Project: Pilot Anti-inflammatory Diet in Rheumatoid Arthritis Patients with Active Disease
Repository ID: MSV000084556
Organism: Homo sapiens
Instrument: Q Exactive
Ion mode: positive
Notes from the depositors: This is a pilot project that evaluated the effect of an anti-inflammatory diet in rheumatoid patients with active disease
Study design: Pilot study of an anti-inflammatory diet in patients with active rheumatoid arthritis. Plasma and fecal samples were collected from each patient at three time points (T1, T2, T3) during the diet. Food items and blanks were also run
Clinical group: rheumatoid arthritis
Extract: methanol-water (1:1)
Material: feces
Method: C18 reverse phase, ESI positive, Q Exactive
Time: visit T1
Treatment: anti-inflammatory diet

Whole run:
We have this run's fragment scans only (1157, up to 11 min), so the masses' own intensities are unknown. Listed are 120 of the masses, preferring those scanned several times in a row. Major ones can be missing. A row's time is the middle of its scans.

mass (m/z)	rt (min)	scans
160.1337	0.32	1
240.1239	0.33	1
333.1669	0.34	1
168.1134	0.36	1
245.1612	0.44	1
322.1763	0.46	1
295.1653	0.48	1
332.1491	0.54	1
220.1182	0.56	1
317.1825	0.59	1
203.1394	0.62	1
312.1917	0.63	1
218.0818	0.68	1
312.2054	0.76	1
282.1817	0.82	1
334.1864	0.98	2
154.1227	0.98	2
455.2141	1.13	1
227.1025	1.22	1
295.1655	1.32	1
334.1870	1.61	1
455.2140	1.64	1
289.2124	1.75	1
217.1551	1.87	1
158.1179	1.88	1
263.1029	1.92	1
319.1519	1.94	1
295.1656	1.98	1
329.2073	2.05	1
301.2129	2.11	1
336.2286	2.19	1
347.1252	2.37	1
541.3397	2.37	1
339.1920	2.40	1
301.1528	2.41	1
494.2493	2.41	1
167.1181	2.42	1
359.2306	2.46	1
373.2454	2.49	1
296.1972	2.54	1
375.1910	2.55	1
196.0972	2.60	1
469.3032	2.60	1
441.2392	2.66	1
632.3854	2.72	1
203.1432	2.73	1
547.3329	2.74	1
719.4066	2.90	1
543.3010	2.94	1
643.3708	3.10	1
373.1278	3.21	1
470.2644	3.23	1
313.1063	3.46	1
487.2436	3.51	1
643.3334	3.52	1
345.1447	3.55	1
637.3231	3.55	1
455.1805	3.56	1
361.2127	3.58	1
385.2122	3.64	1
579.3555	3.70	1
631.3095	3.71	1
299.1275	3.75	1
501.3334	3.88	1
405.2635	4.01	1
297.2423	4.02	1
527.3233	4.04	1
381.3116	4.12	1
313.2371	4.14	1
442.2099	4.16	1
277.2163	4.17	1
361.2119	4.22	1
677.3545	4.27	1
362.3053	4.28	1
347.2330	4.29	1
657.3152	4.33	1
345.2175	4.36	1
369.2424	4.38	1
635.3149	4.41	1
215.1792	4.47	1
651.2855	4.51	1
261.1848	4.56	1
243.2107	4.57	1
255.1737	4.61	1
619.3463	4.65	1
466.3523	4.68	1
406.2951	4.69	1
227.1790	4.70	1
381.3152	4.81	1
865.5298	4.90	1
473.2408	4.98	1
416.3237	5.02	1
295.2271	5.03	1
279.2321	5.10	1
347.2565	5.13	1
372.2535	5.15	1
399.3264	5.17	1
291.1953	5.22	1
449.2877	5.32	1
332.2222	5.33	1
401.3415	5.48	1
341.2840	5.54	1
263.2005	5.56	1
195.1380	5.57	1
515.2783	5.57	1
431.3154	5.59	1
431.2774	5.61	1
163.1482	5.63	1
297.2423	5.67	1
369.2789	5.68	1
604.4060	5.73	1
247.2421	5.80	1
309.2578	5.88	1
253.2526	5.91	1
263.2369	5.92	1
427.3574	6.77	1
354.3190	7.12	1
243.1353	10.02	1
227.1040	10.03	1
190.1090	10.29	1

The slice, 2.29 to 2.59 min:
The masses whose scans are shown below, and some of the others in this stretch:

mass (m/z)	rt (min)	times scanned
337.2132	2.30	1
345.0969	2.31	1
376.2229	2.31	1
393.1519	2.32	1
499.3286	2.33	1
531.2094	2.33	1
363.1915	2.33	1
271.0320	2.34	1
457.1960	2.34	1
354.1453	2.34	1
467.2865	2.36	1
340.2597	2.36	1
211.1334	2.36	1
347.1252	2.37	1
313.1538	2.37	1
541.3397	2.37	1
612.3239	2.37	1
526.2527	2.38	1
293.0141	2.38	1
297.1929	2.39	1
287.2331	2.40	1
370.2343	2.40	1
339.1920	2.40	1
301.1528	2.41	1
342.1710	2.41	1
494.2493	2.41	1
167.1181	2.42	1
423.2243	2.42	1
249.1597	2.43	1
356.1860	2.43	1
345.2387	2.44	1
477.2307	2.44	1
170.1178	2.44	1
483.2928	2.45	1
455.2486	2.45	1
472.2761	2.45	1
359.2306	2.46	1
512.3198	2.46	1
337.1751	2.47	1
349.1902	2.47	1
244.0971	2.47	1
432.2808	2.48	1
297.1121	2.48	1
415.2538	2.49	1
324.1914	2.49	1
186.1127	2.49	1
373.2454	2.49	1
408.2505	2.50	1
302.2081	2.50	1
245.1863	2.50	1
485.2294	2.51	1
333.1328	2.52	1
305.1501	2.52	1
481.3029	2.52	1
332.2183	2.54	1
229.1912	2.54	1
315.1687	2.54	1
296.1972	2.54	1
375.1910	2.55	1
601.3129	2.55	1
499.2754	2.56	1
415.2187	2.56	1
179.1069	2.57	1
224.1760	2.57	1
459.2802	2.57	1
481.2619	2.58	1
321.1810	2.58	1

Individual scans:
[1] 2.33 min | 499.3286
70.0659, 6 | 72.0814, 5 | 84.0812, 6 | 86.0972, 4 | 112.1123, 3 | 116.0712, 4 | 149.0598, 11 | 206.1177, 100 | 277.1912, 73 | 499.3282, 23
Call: Tentatively O=C(CCc1ccccc1O)NCCCNCCCCNCCCNC(=O)CCc1ccccc1O or a related isomer (C28H42N4O4, [M+H]+). Class: Phenols.
Annotated peaks:
- 70.0659 = C4H8N+
- 72.0814 = C4H10N+
- 84.0812 = C5H10N+
- 86.0972 = C5H12N+
- 149.0598 = C9H9O2+
- 206.1177 = C12H16NO2+
- 277.1912 = C16H25N2O2+
- 499.3282 = precursor
Structure candidates for C28H42N4O4 [M+H]+, most likely first:
- O=C(CCc1ccccc1O)NCCCNCCCCNCCCNC(=O)CCc1ccccc1O 0.41
- O=C(CCc1ccc(O)cc1)NCCCNCCCCNCCCNC(=O)CCc1ccc(O)cc1 0.27
- other 0.32

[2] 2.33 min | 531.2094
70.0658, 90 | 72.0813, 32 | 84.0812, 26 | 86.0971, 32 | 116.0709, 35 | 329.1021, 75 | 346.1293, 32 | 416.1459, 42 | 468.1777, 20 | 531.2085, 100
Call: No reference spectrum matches. No confident formula. By mass alone: 116.0709 C5H10NO2+, 86.0971 C5H12N+, 84.0812 C5H10N+, 72.0813 C4H10N+, 70.0658 C4H8N+.

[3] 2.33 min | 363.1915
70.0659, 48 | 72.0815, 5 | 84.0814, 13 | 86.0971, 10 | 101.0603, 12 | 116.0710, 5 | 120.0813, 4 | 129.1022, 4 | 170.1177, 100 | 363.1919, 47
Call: C19H27N2O5+; most likely C19H26N2O5 as [M+H]+. No structure assigned. Class: Carboxylic acids and derivatives.
Annotated peaks:
- 70.0659 = C4H8N+
- 72.0815 = C4H10N+
- 84.0814 = C5H10N+
- 86.0971 = C5H12N+
- 101.0603 = C5H9O2+
- 116.0710 = C5H10NO2+
- 120.0813 = C8H10N+
- 129.1022 = C6H13N2O+
- 170.1177 = C9H16NO2+
- 363.1919 = precursor

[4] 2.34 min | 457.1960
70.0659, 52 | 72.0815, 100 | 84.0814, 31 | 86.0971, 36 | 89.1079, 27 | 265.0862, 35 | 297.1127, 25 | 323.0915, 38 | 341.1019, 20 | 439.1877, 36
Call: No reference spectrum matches. Tentative formulas, best first: C24H29N2O7+, score 0.52. If right, neutral C24H28N2O7, [M+H]+. Under C24H29N2O7+: peaks explained: 439.1877 C24H27N2O6+, 341.1019 C19H17O6+, 323.0915 C19H15O5+, 297.1127 C18H17O4+, 265.0862 C17H13O3+, 89.1079 C4H13N2+, 86.0971 C5H12N+, 84.0814 C5H10N+, 72.0815 C4H10N+, 70.0659 C4H8N+. Precursor loses H2O to 439.1877.

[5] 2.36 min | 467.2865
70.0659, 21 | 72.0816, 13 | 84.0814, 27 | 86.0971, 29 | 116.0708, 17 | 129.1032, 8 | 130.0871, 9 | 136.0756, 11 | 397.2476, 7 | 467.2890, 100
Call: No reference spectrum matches. Tentative formulas, best first: C23H39N4O6+, score 0.42. By mass alone: 130.0871 C6H12NO2+, 129.1032 C6H13N2O+, 116.0708 C5H10NO2+, 86.0971 C5H12N+, 84.0814 C5H10N+, 72.0816 C4H10N+, 70.0659 C4H8N+.

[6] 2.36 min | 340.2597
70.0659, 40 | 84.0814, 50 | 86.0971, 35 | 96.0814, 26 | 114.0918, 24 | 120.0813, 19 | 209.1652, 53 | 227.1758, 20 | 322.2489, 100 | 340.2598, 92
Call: Tentative composition C18H34N3O3+.
Annotated peaks:
- 70.0659 = C4H8N+
- 84.0814 = C5H10N+
- 86.0971 = C5H12N+
- 96.0814 = C6H10N+
- 114.0918 = C6H12NO+
- 120.0813 = C8H10N+
- 209.1652 = C12H21N2O+
- 227.1758 = C12H23N2O2+
- 322.2489 = C18H32N3O2+ loss of H2O
- 340.2598 = precursor
Structure candidates for C18H33N3O3 [M+H]+, most likely first:
- O=C1CCCCCNC(=O)CCCCCNC(=O)CCCCCN1 0.38
- other 0.62

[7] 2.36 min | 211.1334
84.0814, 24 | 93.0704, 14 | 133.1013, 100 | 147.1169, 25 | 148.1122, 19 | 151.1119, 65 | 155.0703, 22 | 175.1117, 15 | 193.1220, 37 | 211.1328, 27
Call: Level 2: Jasmonic acid | C12H18O3 | [M+H]+ | C(=CCC)CC1C(=O)CCC1CC(=O)O. Belongs to Lipids and lipid-like molecules > Fatty Acyls.
Annotated peaks:
- 93.0704 = C7H9+
- 133.1013 = C10H13+ loss of C2H6O3
- 147.1169 = C11H15+ loss of CH2O2 + H2O
- 151.1119 = C10H15O+ loss of C2H4O2
- 155.0703 = C8H11O3+ loss of C4H8
- 175.1117 = C12H15O+ loss of 2 H2O
- 193.1220 = C12H17O2+ loss of H2O
- 211.1328 = precursor

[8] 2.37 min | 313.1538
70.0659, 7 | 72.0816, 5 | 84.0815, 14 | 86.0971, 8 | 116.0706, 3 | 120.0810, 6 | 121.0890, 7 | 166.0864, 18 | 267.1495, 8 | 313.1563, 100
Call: C18H21N2O3+; most likely C18H20N2O3 as [M+H]+. No structure assigned. Class: Carboxylic acids and derivatives.
Annotated peaks:
- 70.0659 = C4H8N+
- 72.0816 = C4H10N+
- 84.0815 = C5H10N+
- 86.0971 = C5H12N+
- 116.0706 = C5H10NO2+
- 120.0810 = C8H10N+
- 121.0890 = C8H11N+•
- 166.0864 = C9H12NO2+
- 267.1495 = C17H19N2O+ loss of CH2O2
- 313.1563 = precursor
Structure candidates for C18H20N2O3 [M+H]+, most likely first:
- Phe-Phe, NC(Cc1ccccc1)C(=O)NC(Cc1ccccc1)C(=O)O 0.23
- other 0.77

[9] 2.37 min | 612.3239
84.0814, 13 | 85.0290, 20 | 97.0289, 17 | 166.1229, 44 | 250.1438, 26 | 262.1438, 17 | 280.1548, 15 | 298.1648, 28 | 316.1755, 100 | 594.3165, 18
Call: C27H50NO14+; most likely C27H49NO14 as [M+H]+. No structure assigned.
Annotated peaks:
- 84.0814 = C5H10N+
- 85.0290 = C4H5O2+
- 97.0289 = C5H5O2+
- 166.1229 = C10H16NO+
- 250.1438 = C14H20NO3+
- 262.1438 = C15H20NO3+
- 280.1548 = C15H22NO4+
- 298.1648 = C15H24NO5+
- 316.1755 = C15H26NO6+

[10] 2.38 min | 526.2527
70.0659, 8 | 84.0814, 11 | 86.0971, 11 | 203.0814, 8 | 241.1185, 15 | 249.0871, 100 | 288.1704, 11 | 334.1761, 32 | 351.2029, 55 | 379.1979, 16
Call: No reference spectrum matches. No confident formula. By mass alone: 86.0971 C5H12N+, 84.0814 C5H10N+, 70.0659 C4H8N+.

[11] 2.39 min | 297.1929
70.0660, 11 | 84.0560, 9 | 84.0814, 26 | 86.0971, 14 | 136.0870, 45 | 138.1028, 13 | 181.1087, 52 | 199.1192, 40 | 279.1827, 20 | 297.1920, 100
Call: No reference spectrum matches. Tentative formulas, best first: C14H25N4O3+, score 0.75. If right, neutral C14H24N4O3, [M+H]+. Under C14H25N4O3+: fragments: 279.1827 C14H23N4O2+, 199.1192 C8H15N4O2+, 181.1087 C8H13N4O+, 138.1028 C7H12N3+, 136.0870 C7H10N3+, 86.0971 C5H12N+, 84.0814 C5H10N+, 84.0560 C3H6N3+, 70.0660 C4H8N+. Precursor loses H2O to 279.1827.

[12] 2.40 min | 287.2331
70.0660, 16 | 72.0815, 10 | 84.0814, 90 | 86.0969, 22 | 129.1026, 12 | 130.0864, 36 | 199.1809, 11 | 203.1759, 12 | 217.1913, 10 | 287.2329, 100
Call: C15H31N2O3+; most likely C15H30N2O3 as [M+H]+. No structure assigned. Class: Carboxylic acids and derivatives.
Annotated peaks:
- 70.0660 = C4H8N+
- 72.0815 = C4H10N+
- 84.0814 = C5H10N+
- 86.0969 = C5H12N+
- 129.1026 = C6H13N2O+
- 130.0864 = C6H12NO2+
- 199.1809 = C11H23N2O+ loss of C4H8O2
- 203.1759 = C10H23N2O2+ loss of C5H8O
- 217.1913 = C11H25N2O2+ loss of C4H6O
- 287.2329 = precursor

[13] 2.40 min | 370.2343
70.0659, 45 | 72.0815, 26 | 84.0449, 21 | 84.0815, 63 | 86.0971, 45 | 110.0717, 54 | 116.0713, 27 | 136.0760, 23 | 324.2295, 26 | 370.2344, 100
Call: Tentative composition C18H32N3O5+. This scan alone may not settle the call.
Annotated peaks:
- 70.0659 = C4H8N+
- 72.0815 = C4H10N+
- 84.0449 = C4H6NO+
- 84.0815 = C5H10N+
- 86.0971 = C5H12N+
- 110.0717 = C5H8N3+
- 116.0713 = C5H10NO2+
- 136.0760 = C8H10NO+
- 324.2295 = C17H30N3O3+ loss of CH2O2
- 370.2344 = precursor

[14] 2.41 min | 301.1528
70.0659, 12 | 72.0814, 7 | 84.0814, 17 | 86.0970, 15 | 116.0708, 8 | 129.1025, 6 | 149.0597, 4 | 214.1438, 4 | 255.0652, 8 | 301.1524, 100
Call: Tentatively H-Leu-Phe-OH, CC(C)CC(N)C(=O)NC(Cc1ccccc1)C(=O)O or a related isomer (C15H22N2O3, [M+Na]+). Class: Carboxylic acids and derivatives.
Annotated peaks:
- 70.0659 = C4H8N+
- 72.0814 = C4H10N+
- 84.0814 = C5H10N+
- 86.0970 = C5H12N+
- 116.0708 = C5H10NO2+
- 129.1025 = C6H13N2O+
- 149.0597 = C9H9O2+
- 214.1438 = C11H20NO3+ loss of C4H2NNa
- 301.1524 = precursor
Structure candidates for C15H22N2O3 [M+Na]+, most likely first:
- H-Leu-Phe-OH, CC(C)CC(N)C(=O)NC(Cc1ccccc1)C(=O)O 0.45
- other 0.55

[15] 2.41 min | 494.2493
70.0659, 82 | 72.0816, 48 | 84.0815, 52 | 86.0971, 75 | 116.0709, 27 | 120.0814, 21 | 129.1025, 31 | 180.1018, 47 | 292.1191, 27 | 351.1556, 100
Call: Tentative composition C24H36N3O8+.
Annotated peaks:
- 70.0659 = C4H8N+
- 72.0816 = C4H10N+
- 84.0815 = C5H10N+
- 86.0971 = C5H12N+
- 116.0709 = C5H10NO2+
- 120.0814 = C8H10N+
- 129.1025 = C6H13N2O+
- 180.1018 = C10H14NO2+
- 292.1191 = C15H18NO5+
- 351.1556 = C17H23N2O6+

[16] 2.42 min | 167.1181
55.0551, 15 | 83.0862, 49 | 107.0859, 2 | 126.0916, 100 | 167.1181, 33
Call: Composition C9H15N2O+; not identified further.
Annotated peaks:
- 55.0551 = C4H7+
- 83.0862 = C6H11+ loss of C3H4N2O
- 126.0916 = C7H12NO+ loss of C2H3N
- 167.1181 = precursor

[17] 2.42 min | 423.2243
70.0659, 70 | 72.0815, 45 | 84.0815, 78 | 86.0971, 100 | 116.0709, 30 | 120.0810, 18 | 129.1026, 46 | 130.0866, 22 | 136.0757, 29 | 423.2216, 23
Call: C20H31N4O6+; most likely C20H30N4O6 as [M+H]+. No structure assigned.
Annotated peaks:
- 70.0659 = C4H8N+
- 72.0815 = C4H10N+
- 84.0815 = C5H10N+
- 86.0971 = C5H12N+
- 116.0709 = C5H10NO2+
- 120.0810 = C8H10N+
- 129.1026 = C6H13N2O+
- 130.0866 = C6H12NO2+
- 136.0757 = C8H10NO+
- 423.2216 = precursor

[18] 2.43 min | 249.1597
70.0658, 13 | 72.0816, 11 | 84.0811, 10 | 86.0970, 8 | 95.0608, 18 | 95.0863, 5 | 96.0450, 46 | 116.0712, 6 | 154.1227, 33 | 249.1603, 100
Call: C14H21N2O2+; most likely C14H20N2O2 as [M+H]+. No structure assigned.
Annotated peaks:
- 70.0658 = C4H8N+
- 72.0816 = C4H10N+
- 84.0811 = C5H10N+
- 86.0970 = C5H12N+
- 95.0608 = C5H7N2+
- 95.0863 = C7H11+
- 96.0450 = C5H6NO+
- 116.0712 = C5H10NO2+
- 154.1227 = C9H16NO+ loss of C5H5NO
- 249.1603 = precursor

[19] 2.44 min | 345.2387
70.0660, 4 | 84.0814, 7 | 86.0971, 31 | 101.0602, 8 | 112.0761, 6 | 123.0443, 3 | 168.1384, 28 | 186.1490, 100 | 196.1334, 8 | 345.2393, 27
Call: C17H33N2O5+; most likely C17H32N2O5 as [M+H]+. No structure assigned. Class: Carboxylic acids and derivatives.
Annotated peaks:
- 70.0660 = C4H8N+
- 84.0814 = C5H10N+
- 86.0971 = C5H12N+
- 101.0602 = C5H9O2+
- 112.0761 = C6H10NO+
- 168.1384 = C10H18NO+
- 186.1490 = C10H20NO2+
- 196.1334 = C11H18NO2+
- 345.2393 = precursor

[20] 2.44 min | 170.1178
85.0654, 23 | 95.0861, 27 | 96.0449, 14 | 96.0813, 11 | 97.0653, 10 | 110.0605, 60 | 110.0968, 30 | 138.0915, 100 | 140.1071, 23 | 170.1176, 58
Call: Composition C9H16NO2+; not identified further.
Annotated peaks:
- 85.0654 = C5H9O+ loss of C4H7NO
- 95.0861 = C7H11+ loss of C2H5NO2
- 96.0449 = C5H6NO+ loss of C4H10O
- 96.0813 = C6H10N+ loss of C3H6O2
- 97.0653 = C6H9O+ loss of C3H7NO
- 110.0605 = C6H8NO+ loss of C3H8O
- 110.0968 = C7H12N+ loss of C2H4O2
- 138.0915 = C8H12NO+ loss of CH4O
- 140.1071 = C8H14NO+ loss of CH2O
- 170.1176 = precursor

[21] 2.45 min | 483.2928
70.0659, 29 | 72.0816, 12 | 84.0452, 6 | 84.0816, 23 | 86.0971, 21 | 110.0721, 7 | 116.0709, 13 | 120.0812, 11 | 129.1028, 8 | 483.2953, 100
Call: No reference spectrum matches. Tentative formulas, best first: C22H39N6O6+, score 0.10. By mass alone: 129.1028 C6H13N2O+, 120.0812 C8H10N+, 116.0709 C5H10NO2+, 86.0971 C5H12N+, 84.0816 C5H10N+, 84.0452 C4H6NO+, 72.0816 C4H10N+, 70.0659 C4H8N+.

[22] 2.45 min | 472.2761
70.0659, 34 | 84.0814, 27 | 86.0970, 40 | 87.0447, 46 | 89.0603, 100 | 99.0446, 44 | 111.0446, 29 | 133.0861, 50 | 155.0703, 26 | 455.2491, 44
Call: Composition C20H42NO11+; not identified further.
Annotated peaks:
- 87.0447 = C4H7O2+
- 89.0603 = C4H9O2+
- 99.0446 = C5H7O2+
- 111.0446 = C6H7O2+
- 133.0861 = C6H13O3+
- 155.0703 = C8H11O3+
- 455.2491 = C20H39O11+ loss of NH3

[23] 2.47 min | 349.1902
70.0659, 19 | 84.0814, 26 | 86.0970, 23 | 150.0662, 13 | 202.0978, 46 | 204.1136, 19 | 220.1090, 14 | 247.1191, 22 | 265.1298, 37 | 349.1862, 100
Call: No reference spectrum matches. No confident formula. By mass alone: 86.0970 C5H12N+, 84.0814 C5H10N+, 70.0659 C4H8N+.

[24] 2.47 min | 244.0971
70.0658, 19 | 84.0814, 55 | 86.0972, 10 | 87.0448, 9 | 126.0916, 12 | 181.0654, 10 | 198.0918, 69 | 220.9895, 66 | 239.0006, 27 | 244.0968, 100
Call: Tentative composition C14H14NO3+.

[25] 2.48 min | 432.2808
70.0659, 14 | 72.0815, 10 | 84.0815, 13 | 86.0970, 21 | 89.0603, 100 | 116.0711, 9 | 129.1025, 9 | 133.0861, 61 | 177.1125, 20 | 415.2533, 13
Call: Composition C18H42NO10+; not identified further. Class: Organooxygen compounds.
Annotated peaks:
- 89.0603 = C4H9O2+
- 133.0861 = C6H13O3+
- 177.1125 = C8H17O4+
- 415.2533 = C18H39O10+ loss of NH3

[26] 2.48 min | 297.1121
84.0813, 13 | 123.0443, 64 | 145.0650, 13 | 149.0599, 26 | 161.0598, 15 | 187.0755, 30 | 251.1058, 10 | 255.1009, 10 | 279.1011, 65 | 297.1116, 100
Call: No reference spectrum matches. Tentative formulas, best first: C13H18ClN4O2+, score 0.08. Precursor loses H2O to 279.1011, C2H2O to 255.1009. By mass alone: 123.0443 C7H7O2+, 84.0813 C5H10N+.

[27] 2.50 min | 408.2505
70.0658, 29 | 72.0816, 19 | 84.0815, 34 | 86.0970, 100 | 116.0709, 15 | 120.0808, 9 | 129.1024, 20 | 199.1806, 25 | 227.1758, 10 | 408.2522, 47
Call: Tentatively Leu-Ile-Tyr, CCC(C)C(NC(=O)C(N)CC(C)C)C(=O)NC(Cc1ccc(O)cc1)C(=O)O or a related isomer (C21H33N3O5, [M+H]+). Class: Polypeptides.
Annotated peaks:
- 70.0658 = C4H8N+
- 72.0816 = C4H10N+
- 84.0815 = C5H10N+
- 86.0970 = C5H12N+
- 116.0709 = C5H10NO2+
- 120.0808 = C8H10N+
- 129.1024 = C6H13N2O+
- 199.1806 = C11H23N2O+
- 227.1758 = C12H23N2O2+
- 408.2522 = precursor
Structure candidates for C21H33N3O5 [M+H]+, most likely first:
- Leu-Ile-Tyr, CCC(C)C(NC(=O)C(N)CC(C)C)C(=O)NC(Cc1ccc(O)cc1)C(=O)O 0.05
- Leu-Leu-Tyr, CC(C)CC(N)C(=O)NC(CC(C)C)C(=O)NC(Cc1ccc(O)cc1)C(=O)O 0.05
- Ile-Ile-Tyr, CCC(C)C(N)C(=O)NC(C(=O)NC(Cc1ccc(O)cc1)C(=O)O)C(C)CC 0.03
- Ile-Leu-Tyr, CCC(C)C(N)C(=O)NC(CC(C)C)C(=O)NC(Cc1ccc(O)cc1)C(=O)O 0.03
- other 0.84

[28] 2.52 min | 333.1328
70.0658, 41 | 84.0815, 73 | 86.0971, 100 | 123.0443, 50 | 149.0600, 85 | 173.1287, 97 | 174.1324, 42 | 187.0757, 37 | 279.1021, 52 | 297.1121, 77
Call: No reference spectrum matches. No confident formula. Precursor loses 2 H2O to 297.1121, 3 H2O to 279.1021, C6H10O4 to 187.0757. By mass alone: 123.0443 C7H7O2+, 86.0971 C5H12N+, 84.0815 C5H10N+, 70.0658 C4H8N+.

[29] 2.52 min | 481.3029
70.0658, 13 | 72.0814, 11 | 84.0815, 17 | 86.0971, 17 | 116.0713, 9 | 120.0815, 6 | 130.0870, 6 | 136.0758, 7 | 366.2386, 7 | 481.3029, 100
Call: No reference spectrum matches. Tentative formulas, best first: C24H41N4O6+, score 0.08. By mass alone: 130.0870 C6H12NO2+, 120.0815 C8H10N+, 116.0713 C5H10NO2+, 86.0971 C5H12N+, 84.0815 C5H10N+, 72.0814 C4H10N+, 70.0658 C4H8N+.

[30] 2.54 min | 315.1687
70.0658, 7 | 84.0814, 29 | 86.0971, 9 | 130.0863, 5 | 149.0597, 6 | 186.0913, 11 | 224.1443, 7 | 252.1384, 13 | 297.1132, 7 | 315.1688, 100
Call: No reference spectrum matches. No confident formula. By mass alone: 86.0971 C5H12N+, 84.0814 C5H10N+, 70.0658 C4H8N+.

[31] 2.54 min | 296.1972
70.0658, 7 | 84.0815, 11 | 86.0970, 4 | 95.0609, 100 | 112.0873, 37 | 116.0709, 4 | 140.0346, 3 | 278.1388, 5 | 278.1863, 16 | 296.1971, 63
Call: C15H26N3O3+; most likely C15H25N3O3 as [M+H]+. No structure assigned.
Annotated peaks:
- 70.0658 = C4H8N+
- 84.0815 = C5H10N+
- 95.0609 = C5H7N2+
- 112.0873 = C5H10N3+
- 116.0709 = C5H10NO2+
- 278.1863 = C15H24N3O2+ loss of H2O
- 296.1971 = precursor
Structure candidates for C15H25N3O3 [M+H]+, most likely first:
- O=C(O)CCCCCCCCC(=O)NCCc1cnc[nH]1 (in silico) 0.20
- CCCCCCC(=O)CC(O)C(=O)NCCc1cnc[nH]1 0.11
- other 0.69

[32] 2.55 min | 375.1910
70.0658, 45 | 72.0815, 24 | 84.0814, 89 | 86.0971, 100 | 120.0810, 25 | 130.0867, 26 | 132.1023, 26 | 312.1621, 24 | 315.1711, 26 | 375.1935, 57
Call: C20H27N2O5+; most likely C20H26N2O5 as [M+H]+. No structure assigned. This scan alone may not settle the call.
Annotated peaks:
- 70.0658 = C4H8N+
- 72.0815 = C4H10N+
- 84.0814 = C5H10N+
- 86.0971 = C5H12N+
- 120.0810 = C8H10N+
- 130.0867 = C6H12NO2+
- 132.1023 = C6H14NO2+
- 315.1711 = C18H23N2O3+ loss of C2H4O2
- 375.1935 = precursor

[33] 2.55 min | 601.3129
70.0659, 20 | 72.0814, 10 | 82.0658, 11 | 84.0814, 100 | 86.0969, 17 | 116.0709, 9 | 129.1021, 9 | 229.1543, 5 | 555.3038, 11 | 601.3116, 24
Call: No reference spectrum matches. No confident formula. By mass alone: 116.0709 C5H10NO2+, 86.0969 C5H12N+, 84.0814 C5H10N+, 82.0658 C5H8N+, 72.0814 C4H10N+, 70.0659 C4H8N+.

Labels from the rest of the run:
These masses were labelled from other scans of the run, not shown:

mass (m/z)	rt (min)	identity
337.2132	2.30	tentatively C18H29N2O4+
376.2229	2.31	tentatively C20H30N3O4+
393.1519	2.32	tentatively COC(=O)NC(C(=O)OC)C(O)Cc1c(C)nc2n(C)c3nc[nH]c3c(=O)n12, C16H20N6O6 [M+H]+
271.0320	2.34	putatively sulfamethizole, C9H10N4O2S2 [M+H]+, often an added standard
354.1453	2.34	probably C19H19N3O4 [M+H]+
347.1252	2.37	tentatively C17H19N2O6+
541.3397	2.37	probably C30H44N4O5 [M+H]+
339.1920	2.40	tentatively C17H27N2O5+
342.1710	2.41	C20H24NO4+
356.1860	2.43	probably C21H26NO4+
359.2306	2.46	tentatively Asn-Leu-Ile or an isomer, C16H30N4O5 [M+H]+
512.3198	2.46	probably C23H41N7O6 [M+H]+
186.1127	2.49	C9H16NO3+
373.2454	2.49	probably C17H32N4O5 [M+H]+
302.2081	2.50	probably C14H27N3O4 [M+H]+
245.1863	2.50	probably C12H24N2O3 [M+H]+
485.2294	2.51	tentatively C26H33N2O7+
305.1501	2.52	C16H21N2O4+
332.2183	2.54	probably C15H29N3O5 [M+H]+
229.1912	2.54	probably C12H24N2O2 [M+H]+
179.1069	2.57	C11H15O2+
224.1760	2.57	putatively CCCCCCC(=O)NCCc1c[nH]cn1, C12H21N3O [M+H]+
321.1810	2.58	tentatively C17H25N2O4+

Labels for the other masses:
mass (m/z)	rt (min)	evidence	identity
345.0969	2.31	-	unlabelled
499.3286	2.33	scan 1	tentatively O=C(CCc1ccccc1O)NCCCNCCCCNCCCNC(=O)CCc1ccccc1O or an isomer, C28H42N4O4 [M+H]+
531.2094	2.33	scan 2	unlabelled
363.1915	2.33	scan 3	probably C19H26N2O5 [M+H]+
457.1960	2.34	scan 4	unlabelled
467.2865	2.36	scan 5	unlabelled
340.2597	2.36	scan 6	tentatively C18H34N3O3+
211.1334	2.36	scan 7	putatively Jasmonic acid, C12H18O3 [M+H]+
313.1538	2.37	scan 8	probably C18H20N2O3 [M+H]+
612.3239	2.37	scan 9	probably C27H49NO14 [M+H]+
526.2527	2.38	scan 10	unlabelled
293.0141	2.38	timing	probably [M+Na]+ of the molecule that gives 271.0320 (putatively sulfamethizole), often an added standard
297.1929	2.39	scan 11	unlabelled
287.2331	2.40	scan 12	probably C15H30N2O3 [M+H]+
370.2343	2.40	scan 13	tentatively C18H32N3O5+
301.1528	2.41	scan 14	tentatively H-Leu-Phe-OH or an isomer, C15H22N2O3 [M+Na]+
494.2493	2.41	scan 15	tentatively C24H36N3O8+
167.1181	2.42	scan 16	C9H15N2O+
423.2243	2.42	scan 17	probably C20H30N4O6 [M+H]+
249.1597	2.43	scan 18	probably C14H20N2O2 [M+H]+
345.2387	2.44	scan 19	probably C17H32N2O5 [M+H]+
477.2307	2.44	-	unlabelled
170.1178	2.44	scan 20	C9H16NO2+
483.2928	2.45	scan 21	unlabelled
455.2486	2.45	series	likely a PEG-type polymer or detergent, in a series 44.026 Da apart in neutral mass
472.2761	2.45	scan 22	C20H42NO11+
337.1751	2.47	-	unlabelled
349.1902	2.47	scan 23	unlabelled
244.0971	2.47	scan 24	tentatively C14H14NO3+
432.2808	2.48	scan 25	C18H42NO10+
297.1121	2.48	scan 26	unlabelled
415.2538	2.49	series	likely a PEG-type polymer or detergent, in a series 44.026 Da apart in neutral mass
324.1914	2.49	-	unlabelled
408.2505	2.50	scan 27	tentatively Leu-Ile-Tyr or an isomer, C21H33N3O5 [M+H]+
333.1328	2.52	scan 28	unlabelled
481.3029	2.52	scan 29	unlabelled
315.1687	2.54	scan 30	unlabelled
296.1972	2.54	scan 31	probably C15H25N3O3 [M+H]+
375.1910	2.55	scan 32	probably C20H26N2O5 [M+H]+
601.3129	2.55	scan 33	unlabelled
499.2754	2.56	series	likely a PEG-type polymer or detergent, in a series 44.026 Da apart in neutral mass
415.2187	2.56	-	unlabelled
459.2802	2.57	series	likely a PEG-type polymer or detergent, in a series 44.026 Da apart in neutral mass
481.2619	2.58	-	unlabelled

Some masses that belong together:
- At 2.34 min, 2 masses probably come from one molecule, putatively sulfamethizole (C9H10N4O2S2), often an added standard: 271.0320 [M+H]+ and 293.0141 [M+Na]+.